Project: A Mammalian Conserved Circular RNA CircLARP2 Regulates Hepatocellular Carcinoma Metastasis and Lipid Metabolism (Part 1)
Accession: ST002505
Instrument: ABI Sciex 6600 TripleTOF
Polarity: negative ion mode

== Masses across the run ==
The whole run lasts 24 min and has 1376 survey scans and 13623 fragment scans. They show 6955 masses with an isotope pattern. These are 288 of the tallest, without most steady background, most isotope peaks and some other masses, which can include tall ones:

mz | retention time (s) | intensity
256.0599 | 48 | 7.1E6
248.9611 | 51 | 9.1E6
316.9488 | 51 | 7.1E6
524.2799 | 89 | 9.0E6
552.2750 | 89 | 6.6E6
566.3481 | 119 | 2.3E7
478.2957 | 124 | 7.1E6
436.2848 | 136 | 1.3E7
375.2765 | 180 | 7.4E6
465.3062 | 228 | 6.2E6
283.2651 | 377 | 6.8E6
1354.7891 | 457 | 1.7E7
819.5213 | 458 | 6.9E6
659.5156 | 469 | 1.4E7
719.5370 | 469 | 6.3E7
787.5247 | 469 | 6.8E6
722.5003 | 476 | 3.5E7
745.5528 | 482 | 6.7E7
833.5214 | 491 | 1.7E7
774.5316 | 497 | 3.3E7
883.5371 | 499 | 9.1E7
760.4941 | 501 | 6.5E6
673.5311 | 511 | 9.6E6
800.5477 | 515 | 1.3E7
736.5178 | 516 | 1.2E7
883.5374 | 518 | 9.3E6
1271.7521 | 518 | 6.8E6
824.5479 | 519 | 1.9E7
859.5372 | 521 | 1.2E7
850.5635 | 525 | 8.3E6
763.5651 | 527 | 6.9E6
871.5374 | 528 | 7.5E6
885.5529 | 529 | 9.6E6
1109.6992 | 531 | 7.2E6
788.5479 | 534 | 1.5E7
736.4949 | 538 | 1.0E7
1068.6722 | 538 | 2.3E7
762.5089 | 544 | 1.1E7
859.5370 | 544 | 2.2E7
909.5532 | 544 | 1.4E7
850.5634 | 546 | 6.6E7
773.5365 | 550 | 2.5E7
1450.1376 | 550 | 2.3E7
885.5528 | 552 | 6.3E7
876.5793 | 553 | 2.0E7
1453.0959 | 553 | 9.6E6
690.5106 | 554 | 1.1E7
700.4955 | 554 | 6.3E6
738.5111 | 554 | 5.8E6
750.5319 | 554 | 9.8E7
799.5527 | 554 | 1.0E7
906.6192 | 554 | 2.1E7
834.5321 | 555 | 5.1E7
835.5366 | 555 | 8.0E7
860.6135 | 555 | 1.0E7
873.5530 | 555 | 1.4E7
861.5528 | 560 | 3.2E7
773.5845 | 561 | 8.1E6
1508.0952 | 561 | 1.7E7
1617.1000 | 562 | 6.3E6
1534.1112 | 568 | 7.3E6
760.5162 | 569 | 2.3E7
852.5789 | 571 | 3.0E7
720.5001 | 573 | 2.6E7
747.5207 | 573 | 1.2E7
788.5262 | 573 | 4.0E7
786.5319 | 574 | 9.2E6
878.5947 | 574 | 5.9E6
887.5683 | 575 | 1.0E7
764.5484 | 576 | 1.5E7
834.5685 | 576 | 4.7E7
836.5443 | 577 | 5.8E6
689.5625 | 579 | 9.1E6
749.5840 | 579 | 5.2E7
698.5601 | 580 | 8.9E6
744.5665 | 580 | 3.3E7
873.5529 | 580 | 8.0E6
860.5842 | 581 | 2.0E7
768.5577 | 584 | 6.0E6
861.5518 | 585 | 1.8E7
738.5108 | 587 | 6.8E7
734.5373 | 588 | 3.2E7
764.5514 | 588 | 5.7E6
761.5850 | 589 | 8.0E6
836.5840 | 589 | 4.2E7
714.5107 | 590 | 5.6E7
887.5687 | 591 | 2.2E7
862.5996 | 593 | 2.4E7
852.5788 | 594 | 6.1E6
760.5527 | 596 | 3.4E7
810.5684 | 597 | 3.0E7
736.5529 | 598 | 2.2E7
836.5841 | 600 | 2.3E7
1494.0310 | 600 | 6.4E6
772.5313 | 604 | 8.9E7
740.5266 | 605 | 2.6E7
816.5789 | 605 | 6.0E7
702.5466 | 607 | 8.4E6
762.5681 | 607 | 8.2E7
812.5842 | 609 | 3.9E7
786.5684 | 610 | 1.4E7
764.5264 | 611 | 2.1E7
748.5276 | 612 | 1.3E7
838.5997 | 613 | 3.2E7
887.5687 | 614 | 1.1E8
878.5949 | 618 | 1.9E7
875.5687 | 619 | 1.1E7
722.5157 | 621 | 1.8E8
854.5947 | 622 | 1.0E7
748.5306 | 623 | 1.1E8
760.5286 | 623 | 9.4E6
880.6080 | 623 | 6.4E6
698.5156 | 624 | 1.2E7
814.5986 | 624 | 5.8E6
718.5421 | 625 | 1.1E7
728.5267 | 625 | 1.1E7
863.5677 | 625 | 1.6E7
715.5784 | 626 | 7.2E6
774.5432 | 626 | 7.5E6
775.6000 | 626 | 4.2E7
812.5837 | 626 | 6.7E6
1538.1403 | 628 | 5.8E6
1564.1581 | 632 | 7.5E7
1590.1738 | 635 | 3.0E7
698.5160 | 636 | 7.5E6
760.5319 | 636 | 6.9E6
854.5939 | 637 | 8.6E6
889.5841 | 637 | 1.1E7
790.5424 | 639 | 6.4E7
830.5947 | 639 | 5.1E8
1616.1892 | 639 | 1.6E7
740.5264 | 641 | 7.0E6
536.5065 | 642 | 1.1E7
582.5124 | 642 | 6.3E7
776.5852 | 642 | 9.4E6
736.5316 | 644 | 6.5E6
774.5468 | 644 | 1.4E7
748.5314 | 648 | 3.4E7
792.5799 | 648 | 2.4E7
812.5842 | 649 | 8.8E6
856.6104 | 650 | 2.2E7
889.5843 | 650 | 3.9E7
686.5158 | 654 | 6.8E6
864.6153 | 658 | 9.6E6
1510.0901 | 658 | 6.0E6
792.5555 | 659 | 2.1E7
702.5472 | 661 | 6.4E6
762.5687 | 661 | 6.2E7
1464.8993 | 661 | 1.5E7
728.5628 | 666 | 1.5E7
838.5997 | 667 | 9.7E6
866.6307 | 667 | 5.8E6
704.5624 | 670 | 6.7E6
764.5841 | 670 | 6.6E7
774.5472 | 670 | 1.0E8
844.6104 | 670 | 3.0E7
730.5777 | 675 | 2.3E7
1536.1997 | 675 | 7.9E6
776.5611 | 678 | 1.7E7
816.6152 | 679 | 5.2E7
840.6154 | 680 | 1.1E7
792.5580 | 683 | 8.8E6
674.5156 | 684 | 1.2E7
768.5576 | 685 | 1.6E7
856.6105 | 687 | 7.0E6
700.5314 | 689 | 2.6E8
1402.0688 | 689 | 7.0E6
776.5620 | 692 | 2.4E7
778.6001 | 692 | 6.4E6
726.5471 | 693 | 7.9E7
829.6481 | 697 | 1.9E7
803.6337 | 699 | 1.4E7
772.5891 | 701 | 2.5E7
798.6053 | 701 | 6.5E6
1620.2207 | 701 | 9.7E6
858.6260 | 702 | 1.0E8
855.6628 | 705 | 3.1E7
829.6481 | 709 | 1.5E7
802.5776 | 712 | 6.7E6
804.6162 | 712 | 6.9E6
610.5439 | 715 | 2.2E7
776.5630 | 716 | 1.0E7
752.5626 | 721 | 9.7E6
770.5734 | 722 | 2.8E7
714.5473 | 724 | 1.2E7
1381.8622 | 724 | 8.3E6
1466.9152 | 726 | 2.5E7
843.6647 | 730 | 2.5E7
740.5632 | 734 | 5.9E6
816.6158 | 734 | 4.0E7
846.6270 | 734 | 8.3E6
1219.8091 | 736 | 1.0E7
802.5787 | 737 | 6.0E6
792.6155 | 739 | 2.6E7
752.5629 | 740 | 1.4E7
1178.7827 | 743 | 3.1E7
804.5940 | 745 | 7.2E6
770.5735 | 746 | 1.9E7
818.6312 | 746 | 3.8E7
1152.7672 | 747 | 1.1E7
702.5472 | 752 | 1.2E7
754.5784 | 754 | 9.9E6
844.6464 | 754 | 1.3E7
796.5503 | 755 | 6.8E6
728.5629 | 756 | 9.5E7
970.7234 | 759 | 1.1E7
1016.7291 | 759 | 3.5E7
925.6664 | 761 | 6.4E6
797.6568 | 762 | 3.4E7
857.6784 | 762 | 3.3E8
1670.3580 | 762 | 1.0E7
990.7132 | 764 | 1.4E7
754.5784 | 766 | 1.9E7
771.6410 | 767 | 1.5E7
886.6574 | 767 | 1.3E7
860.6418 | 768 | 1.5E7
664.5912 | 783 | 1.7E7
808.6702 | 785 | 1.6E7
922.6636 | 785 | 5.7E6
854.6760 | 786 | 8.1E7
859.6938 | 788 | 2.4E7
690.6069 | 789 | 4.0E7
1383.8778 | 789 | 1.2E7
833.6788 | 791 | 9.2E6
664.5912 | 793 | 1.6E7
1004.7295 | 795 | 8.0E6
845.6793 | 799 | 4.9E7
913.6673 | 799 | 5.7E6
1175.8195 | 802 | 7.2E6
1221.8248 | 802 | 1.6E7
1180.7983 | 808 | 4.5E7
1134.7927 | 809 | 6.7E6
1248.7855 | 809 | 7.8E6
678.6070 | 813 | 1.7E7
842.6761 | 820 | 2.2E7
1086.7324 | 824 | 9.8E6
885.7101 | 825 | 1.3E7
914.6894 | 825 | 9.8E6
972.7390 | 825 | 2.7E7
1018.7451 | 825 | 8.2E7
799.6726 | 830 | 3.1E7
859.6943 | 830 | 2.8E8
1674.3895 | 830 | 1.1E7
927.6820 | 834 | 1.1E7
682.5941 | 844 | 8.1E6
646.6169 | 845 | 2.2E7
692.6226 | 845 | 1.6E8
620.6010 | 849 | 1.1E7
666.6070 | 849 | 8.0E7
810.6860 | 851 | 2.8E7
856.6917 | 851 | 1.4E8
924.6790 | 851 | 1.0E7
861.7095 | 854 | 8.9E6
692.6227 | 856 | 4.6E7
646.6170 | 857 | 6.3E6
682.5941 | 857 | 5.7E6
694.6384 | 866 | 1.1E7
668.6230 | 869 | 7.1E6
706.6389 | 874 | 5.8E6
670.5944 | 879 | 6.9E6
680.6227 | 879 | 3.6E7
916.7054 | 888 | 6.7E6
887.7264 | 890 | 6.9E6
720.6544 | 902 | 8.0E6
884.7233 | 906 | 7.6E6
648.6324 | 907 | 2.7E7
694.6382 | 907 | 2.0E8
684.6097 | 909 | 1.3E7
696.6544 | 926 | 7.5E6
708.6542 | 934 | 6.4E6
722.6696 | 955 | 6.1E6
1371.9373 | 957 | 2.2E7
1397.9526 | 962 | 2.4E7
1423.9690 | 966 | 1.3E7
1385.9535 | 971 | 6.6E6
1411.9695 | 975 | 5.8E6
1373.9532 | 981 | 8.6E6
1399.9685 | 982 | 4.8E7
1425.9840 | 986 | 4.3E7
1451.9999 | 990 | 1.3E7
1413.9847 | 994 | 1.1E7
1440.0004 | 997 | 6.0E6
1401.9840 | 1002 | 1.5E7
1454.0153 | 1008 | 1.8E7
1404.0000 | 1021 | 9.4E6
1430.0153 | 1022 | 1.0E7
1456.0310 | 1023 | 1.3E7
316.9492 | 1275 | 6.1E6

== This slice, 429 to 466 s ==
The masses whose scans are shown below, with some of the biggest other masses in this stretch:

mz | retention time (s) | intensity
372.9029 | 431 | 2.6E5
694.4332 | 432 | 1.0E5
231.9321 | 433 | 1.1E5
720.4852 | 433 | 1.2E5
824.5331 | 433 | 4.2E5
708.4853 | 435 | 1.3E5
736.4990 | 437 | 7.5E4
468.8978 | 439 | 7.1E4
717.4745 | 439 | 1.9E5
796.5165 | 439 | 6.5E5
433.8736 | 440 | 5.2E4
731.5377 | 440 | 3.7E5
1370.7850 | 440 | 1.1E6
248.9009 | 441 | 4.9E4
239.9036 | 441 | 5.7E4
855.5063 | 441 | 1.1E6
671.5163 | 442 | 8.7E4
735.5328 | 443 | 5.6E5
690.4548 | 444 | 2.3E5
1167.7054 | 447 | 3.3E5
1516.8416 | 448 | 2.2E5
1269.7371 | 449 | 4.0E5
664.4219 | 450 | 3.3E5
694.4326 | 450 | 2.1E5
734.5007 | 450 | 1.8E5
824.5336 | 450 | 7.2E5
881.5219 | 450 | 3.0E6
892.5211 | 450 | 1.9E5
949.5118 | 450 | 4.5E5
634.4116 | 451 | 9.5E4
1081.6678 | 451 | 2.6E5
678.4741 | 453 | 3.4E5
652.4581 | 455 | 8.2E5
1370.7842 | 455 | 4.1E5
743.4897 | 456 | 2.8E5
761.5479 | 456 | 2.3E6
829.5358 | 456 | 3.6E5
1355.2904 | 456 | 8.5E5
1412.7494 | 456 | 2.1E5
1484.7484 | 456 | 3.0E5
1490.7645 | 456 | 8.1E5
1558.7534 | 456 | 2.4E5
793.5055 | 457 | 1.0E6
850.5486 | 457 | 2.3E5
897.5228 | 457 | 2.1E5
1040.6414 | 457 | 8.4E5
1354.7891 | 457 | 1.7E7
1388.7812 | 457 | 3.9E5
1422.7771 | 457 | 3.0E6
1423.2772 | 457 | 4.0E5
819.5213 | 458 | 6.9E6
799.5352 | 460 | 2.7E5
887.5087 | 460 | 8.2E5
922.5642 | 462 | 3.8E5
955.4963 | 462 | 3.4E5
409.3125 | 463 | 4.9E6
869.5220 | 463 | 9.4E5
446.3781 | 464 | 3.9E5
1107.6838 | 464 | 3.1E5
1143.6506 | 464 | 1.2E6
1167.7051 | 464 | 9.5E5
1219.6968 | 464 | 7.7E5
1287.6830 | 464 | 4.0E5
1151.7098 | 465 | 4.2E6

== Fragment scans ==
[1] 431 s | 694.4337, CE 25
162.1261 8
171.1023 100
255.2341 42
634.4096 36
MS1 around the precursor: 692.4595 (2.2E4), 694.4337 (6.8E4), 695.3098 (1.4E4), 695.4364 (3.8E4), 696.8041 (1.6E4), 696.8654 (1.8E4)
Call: Lipid PC 25:1;O (C33H64NO9P, [M+HCOO]-); chains and positions are not fixed.
Peak assignments: 634.4096 C32H61NO9P- (loss of C2H4O2) | 255.2341 C16H31O2- | 171.1023 C9H15O3-

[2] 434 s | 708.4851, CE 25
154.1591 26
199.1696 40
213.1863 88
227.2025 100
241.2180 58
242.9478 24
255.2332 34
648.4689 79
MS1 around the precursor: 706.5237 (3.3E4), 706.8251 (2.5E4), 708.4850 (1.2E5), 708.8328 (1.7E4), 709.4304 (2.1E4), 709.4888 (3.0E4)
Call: Ion C36H71NO10P-, likely [M+HCOO]- of C35H70NO8P; structure open. Class: Glycerophospholipids.
Peak assignments: 255.2332 C16H31O2- | 241.2180 C15H29O2- | 227.2025 C14H27O2- | 213.1863 C13H25O2-

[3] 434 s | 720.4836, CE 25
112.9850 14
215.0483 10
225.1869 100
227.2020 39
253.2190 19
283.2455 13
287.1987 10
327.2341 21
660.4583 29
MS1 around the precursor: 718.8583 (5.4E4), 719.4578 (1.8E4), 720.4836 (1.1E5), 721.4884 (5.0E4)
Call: Tentatively the lipid PC 28:1 (C36H70NO8P, [M+HCOO]-).
Peak assignments: 327.2341 C22H31O2- | 253.2190 C16H29O2- | 227.2020 C14H27O2- | 225.1869 C14H25O2- | 215.0483 C9H12O4P-

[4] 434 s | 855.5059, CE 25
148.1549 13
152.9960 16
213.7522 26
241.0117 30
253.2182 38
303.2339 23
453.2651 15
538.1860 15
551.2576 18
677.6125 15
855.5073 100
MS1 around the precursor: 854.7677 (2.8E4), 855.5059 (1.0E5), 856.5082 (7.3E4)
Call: Level 3: PI 16:1_20:4 | C45H77O13P | [M-H]-. Chain lengths come from the fragments; sn-positions and double-bond positions are open.
Peak assignments: 855.5073 C45H76O13P- precursor | 453.2651 C28H37O5- | 303.2339 C20H31O2- | 253.2182 C16H29O2- | 241.0117 C6H10O8P- | 152.9960 C3H6O5P-

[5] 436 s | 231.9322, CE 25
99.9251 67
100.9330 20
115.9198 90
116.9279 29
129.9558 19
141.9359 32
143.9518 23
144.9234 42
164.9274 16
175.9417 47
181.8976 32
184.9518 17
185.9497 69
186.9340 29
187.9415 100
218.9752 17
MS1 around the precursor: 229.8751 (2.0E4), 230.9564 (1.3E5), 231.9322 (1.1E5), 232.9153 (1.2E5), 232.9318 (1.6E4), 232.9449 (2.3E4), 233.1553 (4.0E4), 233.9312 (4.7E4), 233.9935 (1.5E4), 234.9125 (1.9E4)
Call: Reads as inorganic or metal-containing ion.

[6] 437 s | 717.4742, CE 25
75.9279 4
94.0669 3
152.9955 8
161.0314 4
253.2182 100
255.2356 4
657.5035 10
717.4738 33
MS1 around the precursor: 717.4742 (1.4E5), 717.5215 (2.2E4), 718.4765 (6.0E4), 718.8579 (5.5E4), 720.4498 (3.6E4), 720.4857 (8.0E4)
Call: [M-H]- of PG 16:1_16:1, C38H71O10P (rule-based lipid annotation). Chain lengths come from the fragments; sn-positions and double-bond positions are open.
Peak assignments: 717.4738 C38H70O10P- precursor | 253.2182 C16H29O2- | 152.9955 C3H6O5P-

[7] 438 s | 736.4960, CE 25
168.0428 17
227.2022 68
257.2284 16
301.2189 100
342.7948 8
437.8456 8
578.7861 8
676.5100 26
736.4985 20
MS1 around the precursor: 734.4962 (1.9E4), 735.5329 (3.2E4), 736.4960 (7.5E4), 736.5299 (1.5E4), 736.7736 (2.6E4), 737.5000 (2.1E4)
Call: Ion C41H71NO8P-, likely [M-H]- of C41H72NO8P; structure open. Class: Glycerophospholipids.
Candidates for C41H72NO8P [M-H]-, with the chance of each: CCC=CCC=CCC=CCC=CCC=CCCCC(=O)OCC(COP(=O)(O)OCCN(C)C)OC(=O)CCCCCCCCCCCCC 0.26 | CCC=CCC=CCC=CCC=CCC=CCCCC(=O)OC(COC(=O)CCCCCCCCCCCCC)COP(=O)(O)OCCN(C)C 0.15 | CCC=CCC=CCC=CCC=CCCCCC(=O)OC(COC(=O)CCCCCCCC=CCCCCCC)COP(=O)(O)OCCN(C)C 0.04 | CCC=CCC=CCC=CCC=CCCCCC(=O)OCC(COP(=O)(O)OCCN(C)C)OC(=O)CCCCCCCC=CCCCCCC 0.04 | not listed 0.51
Peak assignments: 736.4985 C41H71NO8P- precursor | 301.2189 C20H29O2- | 257.2284 C19H29- | 227.2022 C14H27O2- | 168.0428 C4H11NO4P-

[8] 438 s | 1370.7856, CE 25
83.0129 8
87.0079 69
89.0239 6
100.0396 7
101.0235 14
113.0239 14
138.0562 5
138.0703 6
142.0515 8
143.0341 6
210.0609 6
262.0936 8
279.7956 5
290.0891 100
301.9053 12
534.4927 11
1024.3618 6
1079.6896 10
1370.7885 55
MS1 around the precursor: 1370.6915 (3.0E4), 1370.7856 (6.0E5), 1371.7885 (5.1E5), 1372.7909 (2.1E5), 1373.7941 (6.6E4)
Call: Ion formula probably C65H116N3O27-.
Candidates for C65H117N3O27 [M-H]-, with the chance of each: GM2 t18:0/16:1, CCCCCCC=CCCCCCCCC(=O)NC(COC1OC(CO)C(OC2OC(CO)C(OC3OC(CO)C(O)C(O)C3NC(C)=O)C(OC3(C(=O)O)CC(O)C(NC(C)=O)C(C(O)C(O)CO)O3)C2O)C(O)C1O)C(O)C(O)CCCCCCCCCCCCCC 0.29 | not listed 0.71
Peak assignments: 1370.7885 C65H116N3O27- precursor | 290.0891 C11H16NO8- | 262.0936 C10H16NO7- | 142.0515 C6H8NO3- | 138.0562 C7H8NO2- | 113.0239 C5H5O3- | 89.0239 C3H5O3-

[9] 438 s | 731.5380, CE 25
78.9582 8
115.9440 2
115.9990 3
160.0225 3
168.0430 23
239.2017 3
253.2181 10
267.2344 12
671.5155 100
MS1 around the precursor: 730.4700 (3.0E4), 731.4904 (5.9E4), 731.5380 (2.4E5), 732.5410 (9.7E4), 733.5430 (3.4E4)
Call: sphingomyelin; SM 33:2;O2; C38H75N2O6P; [M+HCOO]-. Sum composition; the individual chains are not resolved.
Peak assignments: 671.5155 C37H72N2O6P- (loss of C2H4O2) | 267.2344 C17H31O2- | 253.2181 C16H29O2- | 168.0430 C4H11NO4P-

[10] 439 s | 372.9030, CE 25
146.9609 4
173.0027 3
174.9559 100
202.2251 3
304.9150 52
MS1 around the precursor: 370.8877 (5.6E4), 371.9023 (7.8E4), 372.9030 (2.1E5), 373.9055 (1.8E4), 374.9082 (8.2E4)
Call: Reads as inorganic or metal-containing ion.

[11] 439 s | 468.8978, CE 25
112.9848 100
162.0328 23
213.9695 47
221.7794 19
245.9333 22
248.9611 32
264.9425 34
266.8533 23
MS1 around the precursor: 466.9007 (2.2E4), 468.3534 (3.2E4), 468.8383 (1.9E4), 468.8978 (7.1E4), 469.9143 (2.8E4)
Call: Reads as inorganic or metal-containing ion.

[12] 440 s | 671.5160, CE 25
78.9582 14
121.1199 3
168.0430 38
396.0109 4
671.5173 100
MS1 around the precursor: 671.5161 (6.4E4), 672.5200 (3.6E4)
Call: Comes out with scan 9, whose fragments include this mass, so it may be a piece broken off in the ion source. Going by this scan only: Ion C37H72N2O6P-, likely [M-H]- of C37H73N2O6P; structure open. Class: Sphingolipids.
Peak assignments: 671.5173 C37H72N2O6P- precursor | 168.0430 C4H11NO4P-

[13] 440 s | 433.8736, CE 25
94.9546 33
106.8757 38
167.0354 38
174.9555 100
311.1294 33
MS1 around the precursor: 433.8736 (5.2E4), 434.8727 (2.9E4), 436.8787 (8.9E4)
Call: Reads as inorganic or metal-containing ion.

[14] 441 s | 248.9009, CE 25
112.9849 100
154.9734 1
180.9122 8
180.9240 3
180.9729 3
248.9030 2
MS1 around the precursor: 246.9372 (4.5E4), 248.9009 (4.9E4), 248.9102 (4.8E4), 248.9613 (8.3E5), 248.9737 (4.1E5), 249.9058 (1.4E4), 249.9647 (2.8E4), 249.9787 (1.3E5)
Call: Reads as inorganic or metal-containing ion. The spectrum may be mixed.

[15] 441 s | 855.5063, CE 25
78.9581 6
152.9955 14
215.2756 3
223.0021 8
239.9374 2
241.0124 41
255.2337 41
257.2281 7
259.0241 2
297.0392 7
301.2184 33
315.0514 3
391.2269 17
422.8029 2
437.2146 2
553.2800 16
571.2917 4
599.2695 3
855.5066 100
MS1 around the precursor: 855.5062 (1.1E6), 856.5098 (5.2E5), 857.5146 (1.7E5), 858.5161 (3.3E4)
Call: PI 16:0_20:5, C45H77O13P, [M-H]-; phosphatidylinositol by its class-specific fragments.
Peak assignments: 855.5066 C45H76O13P- precursor | 571.2917 C25H48O12P- | 553.2800 C25H46O11P- | 437.2146 C30H29O3- | 391.2269 C19H36O6P- | 315.0514 C16H11O7- | 301.2184 C20H29O2- | 297.0392 C9H14O9P- | 259.0241 C6H12O9P- | 257.2281 C19H29- | 255.2337 C16H31O2- | 241.0124 C6H10O8P- | 223.0021 C6H8O7P- | 152.9955 C3H6O5P-

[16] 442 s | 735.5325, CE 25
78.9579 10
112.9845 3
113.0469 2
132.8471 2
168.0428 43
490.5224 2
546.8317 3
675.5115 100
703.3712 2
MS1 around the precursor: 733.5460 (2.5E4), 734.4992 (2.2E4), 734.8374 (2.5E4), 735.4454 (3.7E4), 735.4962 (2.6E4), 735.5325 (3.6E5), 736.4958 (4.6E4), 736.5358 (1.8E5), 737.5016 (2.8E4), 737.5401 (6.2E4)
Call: Ion C38H76N2O9P-, likely [M+HCOO]- of C37H75N2O7P; structure open.
Peak assignments: 675.5115 C36H72N2O7P- (loss of C2H4O2) | 168.0428 C4H11NO4P-

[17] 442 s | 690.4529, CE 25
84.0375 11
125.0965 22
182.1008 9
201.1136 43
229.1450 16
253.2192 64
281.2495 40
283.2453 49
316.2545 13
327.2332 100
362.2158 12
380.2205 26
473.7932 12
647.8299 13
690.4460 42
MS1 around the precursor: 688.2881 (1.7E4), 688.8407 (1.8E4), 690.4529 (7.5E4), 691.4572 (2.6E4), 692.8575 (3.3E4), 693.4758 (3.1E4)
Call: Probably PE O-34:7, C39H66NO7P, as [M-H]-.
Peak assignments: 690.4460 C39H65NO7P- precursor | 327.2332 C22H31O2- | 281.2495 C18H33O2- | 229.1450 C12H21O4- | 201.1136 C10H17O4-

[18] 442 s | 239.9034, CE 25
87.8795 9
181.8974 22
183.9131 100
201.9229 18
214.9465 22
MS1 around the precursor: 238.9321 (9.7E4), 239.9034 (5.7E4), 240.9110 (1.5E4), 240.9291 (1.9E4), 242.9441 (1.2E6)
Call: Reads as inorganic or metal-containing ion.

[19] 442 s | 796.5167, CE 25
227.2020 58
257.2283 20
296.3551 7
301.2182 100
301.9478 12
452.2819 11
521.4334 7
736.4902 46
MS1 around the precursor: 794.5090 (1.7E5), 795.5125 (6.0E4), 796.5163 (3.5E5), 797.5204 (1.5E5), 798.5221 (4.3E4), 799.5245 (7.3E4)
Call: Lipid: PC 14:0_20:5 (C42H74NO8P, [M+HCOO]-).
Peak assignments: 301.2182 C20H29O2- | 257.2283 C19H29- | 227.2020 C14H27O2-

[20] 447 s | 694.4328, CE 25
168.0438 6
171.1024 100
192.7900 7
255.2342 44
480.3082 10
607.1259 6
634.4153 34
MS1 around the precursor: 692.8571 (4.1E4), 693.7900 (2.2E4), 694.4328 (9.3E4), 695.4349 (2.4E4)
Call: Lipid PC 25:1;O (C33H64NO9P, [M+HCOO]-); chains and positions are not fixed.
Peak assignments: 255.2342 C16H31O2- | 171.1024 C9H15O3- | 168.0438 C4H11NO4P-

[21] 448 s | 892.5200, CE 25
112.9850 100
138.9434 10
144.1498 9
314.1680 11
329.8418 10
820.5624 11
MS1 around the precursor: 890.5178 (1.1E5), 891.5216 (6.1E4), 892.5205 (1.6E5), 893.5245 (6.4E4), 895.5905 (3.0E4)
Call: Ion formula probably C42H78F3NO13P-. This ion alone may not settle the call.
Peak assignments: 138.9434 CO6P-

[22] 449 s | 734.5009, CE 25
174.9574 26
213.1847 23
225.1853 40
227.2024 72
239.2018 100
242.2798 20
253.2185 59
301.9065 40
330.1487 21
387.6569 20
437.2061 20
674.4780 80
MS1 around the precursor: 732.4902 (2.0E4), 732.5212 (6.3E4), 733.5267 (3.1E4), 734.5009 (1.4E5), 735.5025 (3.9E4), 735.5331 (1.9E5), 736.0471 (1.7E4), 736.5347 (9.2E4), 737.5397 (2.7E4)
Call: The fragments point to phosphatidylcholine: PC 14:0_15:1, C37H72NO8P, [M+HCOO]-. Double-bond positions are not determined.
Peak assignments: 674.4780 C36H69NO8P- (loss of C2H4O2) | 330.1487 C15H25NO5P- | 253.2185 C16H29O2- | 239.2018 C15H27O2- | 227.2024 C14H27O2-

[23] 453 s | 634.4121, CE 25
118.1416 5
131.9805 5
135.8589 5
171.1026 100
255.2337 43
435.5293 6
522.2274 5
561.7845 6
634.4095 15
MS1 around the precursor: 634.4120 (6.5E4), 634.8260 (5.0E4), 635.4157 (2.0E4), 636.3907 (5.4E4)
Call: Ion formula probably C32H61NO9P-. This ion alone may not settle the call.
Peak assignments: 634.4095 C32H61NO9P- precursor | 255.2337 C16H31O2- | 171.1026 C9H15O3-

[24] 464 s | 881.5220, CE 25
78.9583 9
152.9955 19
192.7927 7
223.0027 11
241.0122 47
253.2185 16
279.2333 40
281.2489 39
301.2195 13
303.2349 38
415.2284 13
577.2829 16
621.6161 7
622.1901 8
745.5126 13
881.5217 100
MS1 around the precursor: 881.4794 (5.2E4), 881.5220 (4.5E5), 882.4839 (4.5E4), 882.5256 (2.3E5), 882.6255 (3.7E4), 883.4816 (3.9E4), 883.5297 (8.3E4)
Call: Fragments are those of a phosphatidylinositol. Mass fits PI 38:6, C47H79O13P, as [M-H]-.
Peak assignments: 881.5217 C47H78O13P- precursor | 415.2284 C28H31O3- | 303.2349 C20H31O2- | 281.2489 C18H33O2- | 279.2333 C18H31O2- | 253.2185 C16H29O2- | 241.0122 C6H10O8P- | 223.0027 C6H8O7P- | 152.9955 C3H6O5P-

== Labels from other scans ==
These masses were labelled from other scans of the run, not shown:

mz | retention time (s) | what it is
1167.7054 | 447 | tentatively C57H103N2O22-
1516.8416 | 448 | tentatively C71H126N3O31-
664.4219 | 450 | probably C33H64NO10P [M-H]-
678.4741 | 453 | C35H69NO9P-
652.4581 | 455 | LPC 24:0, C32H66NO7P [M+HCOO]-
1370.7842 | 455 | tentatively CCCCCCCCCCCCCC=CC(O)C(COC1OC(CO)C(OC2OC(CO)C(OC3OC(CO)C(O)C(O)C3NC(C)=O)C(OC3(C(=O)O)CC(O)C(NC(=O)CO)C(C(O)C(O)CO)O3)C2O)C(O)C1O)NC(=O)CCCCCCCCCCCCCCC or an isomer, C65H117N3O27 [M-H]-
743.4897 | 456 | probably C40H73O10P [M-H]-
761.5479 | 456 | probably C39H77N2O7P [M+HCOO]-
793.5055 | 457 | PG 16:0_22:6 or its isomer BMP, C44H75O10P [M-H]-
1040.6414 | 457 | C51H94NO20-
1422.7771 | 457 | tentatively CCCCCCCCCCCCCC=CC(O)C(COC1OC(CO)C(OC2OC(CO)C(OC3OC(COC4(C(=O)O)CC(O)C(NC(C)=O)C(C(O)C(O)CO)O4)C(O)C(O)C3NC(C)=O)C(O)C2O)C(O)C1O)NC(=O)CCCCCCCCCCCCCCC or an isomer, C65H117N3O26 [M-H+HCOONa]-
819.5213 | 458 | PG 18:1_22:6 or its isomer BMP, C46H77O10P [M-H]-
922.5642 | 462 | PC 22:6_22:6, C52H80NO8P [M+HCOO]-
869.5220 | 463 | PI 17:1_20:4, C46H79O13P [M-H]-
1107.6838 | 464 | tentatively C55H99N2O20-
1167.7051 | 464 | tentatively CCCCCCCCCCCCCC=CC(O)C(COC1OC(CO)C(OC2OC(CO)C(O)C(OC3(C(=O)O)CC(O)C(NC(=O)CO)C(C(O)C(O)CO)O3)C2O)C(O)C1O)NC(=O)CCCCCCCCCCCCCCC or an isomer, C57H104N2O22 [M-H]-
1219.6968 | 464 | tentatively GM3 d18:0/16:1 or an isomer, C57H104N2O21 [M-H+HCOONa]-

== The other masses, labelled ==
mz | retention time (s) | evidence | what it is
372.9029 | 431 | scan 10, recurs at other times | probably an inorganic or metal-containing ion (perhaps background, or a peak's tail)
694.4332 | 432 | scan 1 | PC 25:1;O, C33H64NO9P [M+HCOO]-
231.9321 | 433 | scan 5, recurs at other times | probably an inorganic or metal-containing ion (perhaps background, or a peak's tail)
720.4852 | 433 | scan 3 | tentatively PC 28:1, C36H70NO8P [M+HCOO]-
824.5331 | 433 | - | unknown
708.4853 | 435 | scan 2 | probably C35H70NO8P [M+HCOO]-
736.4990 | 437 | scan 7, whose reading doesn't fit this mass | unknown
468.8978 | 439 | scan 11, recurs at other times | probably an inorganic or metal-containing ion (perhaps background, or a peak's tail)
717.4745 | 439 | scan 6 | PG 16:1_16:1 or its isomer BMP, C38H71O10P [M-H]-
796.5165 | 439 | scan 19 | PC 14:0_20:5, C42H74NO8P [M+HCOO]-
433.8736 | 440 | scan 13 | probably an inorganic or metal-containing ion
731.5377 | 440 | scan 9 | SM 33:2;O2, C38H75N2O6P [M+HCOO]-
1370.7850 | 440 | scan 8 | tentatively C65H116N3O27-
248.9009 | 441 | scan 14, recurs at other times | probably an inorganic or metal-containing ion (perhaps background, or a peak's tail)
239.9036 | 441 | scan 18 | probably an inorganic or metal-containing ion
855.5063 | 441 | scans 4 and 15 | PI 16:1_20:4, C45H77O13P [M-H]-
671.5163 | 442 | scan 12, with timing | C37H72N2O6P-, probably an in-source fragment of the molecule that gives 731.5377 (SM 33:2;O2)
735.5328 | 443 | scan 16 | probably C37H75N2O7P [M+HCOO]-
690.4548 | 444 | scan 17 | likely PE O-34:7, C39H66NO7P [M-H]-
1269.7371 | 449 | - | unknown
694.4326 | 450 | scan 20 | PC 25:1;O, C33H64NO9P [M+HCOO]-
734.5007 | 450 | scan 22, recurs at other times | PC 14:0_15:1, C37H72NO8P [M+HCOO]- (perhaps background, or a peak's tail)
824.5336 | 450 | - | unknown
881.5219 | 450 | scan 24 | PI 38:6, C47H79O13P [M-H]-
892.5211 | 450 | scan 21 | tentatively C42H78F3NO13P-
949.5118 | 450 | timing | probably [M-H+HCOONa]- of the molecule that gives 881.5219 (PI 38:6)
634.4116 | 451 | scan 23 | tentatively C32H61NO9P-
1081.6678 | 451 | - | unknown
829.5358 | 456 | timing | probably [M+HCOO+HCOONa]- of the molecule that gives 761.5479 (C39H77N2O7P)
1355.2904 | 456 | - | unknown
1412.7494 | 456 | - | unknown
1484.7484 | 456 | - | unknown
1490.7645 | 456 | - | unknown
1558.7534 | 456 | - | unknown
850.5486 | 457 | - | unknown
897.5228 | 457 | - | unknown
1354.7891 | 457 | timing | probably [M-H]- of the molecule that gives 1422.7771 (C65H117N3O26)
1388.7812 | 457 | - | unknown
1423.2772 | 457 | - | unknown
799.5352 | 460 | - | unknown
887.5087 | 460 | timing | probably [M-H+HCOONa]- of the molecule that gives 819.5213 (PG 18:1_22:6 or its isomer BMP)
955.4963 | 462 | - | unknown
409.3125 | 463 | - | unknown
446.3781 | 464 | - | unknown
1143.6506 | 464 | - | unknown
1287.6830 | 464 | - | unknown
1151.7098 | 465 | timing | probably [M-H]- of the molecule that gives 1219.6968 (tentatively GM3 d18:0/16:1 or an isomer)

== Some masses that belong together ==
- At 440 s, 2 masses probably come from one molecule, SM 33:2;O2 (C38H75N2O6P): 731.5377 [M+HCOO]- and 671.5163 fragment.
- At 450 s, 2 masses probably come from one molecule, PI 38:6 (C47H79O13P): 881.5219 [M-H]- and 949.5118 [M-H+HCOONa]-.
- At 456 s, 2 masses probably come from one molecule, C39H77N2O7P: 761.5479 [M+HCOO]- and 829.5358 [M+HCOO+HCOONa]-.
- At 457 s, 2 masses probably come from one molecule, tentatively CCCCCCCCCCCCCC=CC(O)C(COC1OC(CO)C(OC2OC(CO)C(OC3OC(COC4(C(=O)O)CC(O)C(NC(C)=O)C(C(O)C(O)CO)O4)C(O)C(O)C3NC(C)=O)C(O)C2O)C(O)C1O)NC(=O)CCCCCCCCCCCCCCC or an isomer (C65H117N3O26): 1422.7771 [M-H+HCOONa]- and 1354.7891 [M-H]-.
- At 458 s, 2 masses probably come from one molecule, PG 18:1_22:6 or its isomer BMP (C46H77O10P): 819.5213 [M-H]- and 887.5087 [M-H+HCOONa]-.
- At 464 s, 2 masses probably come from one molecule, tentatively GM3 d18:0/16:1 or an isomer (C57H104N2O21): 1219.6968 [M-H+HCOONa]- and 1151.7098 [M-H]-.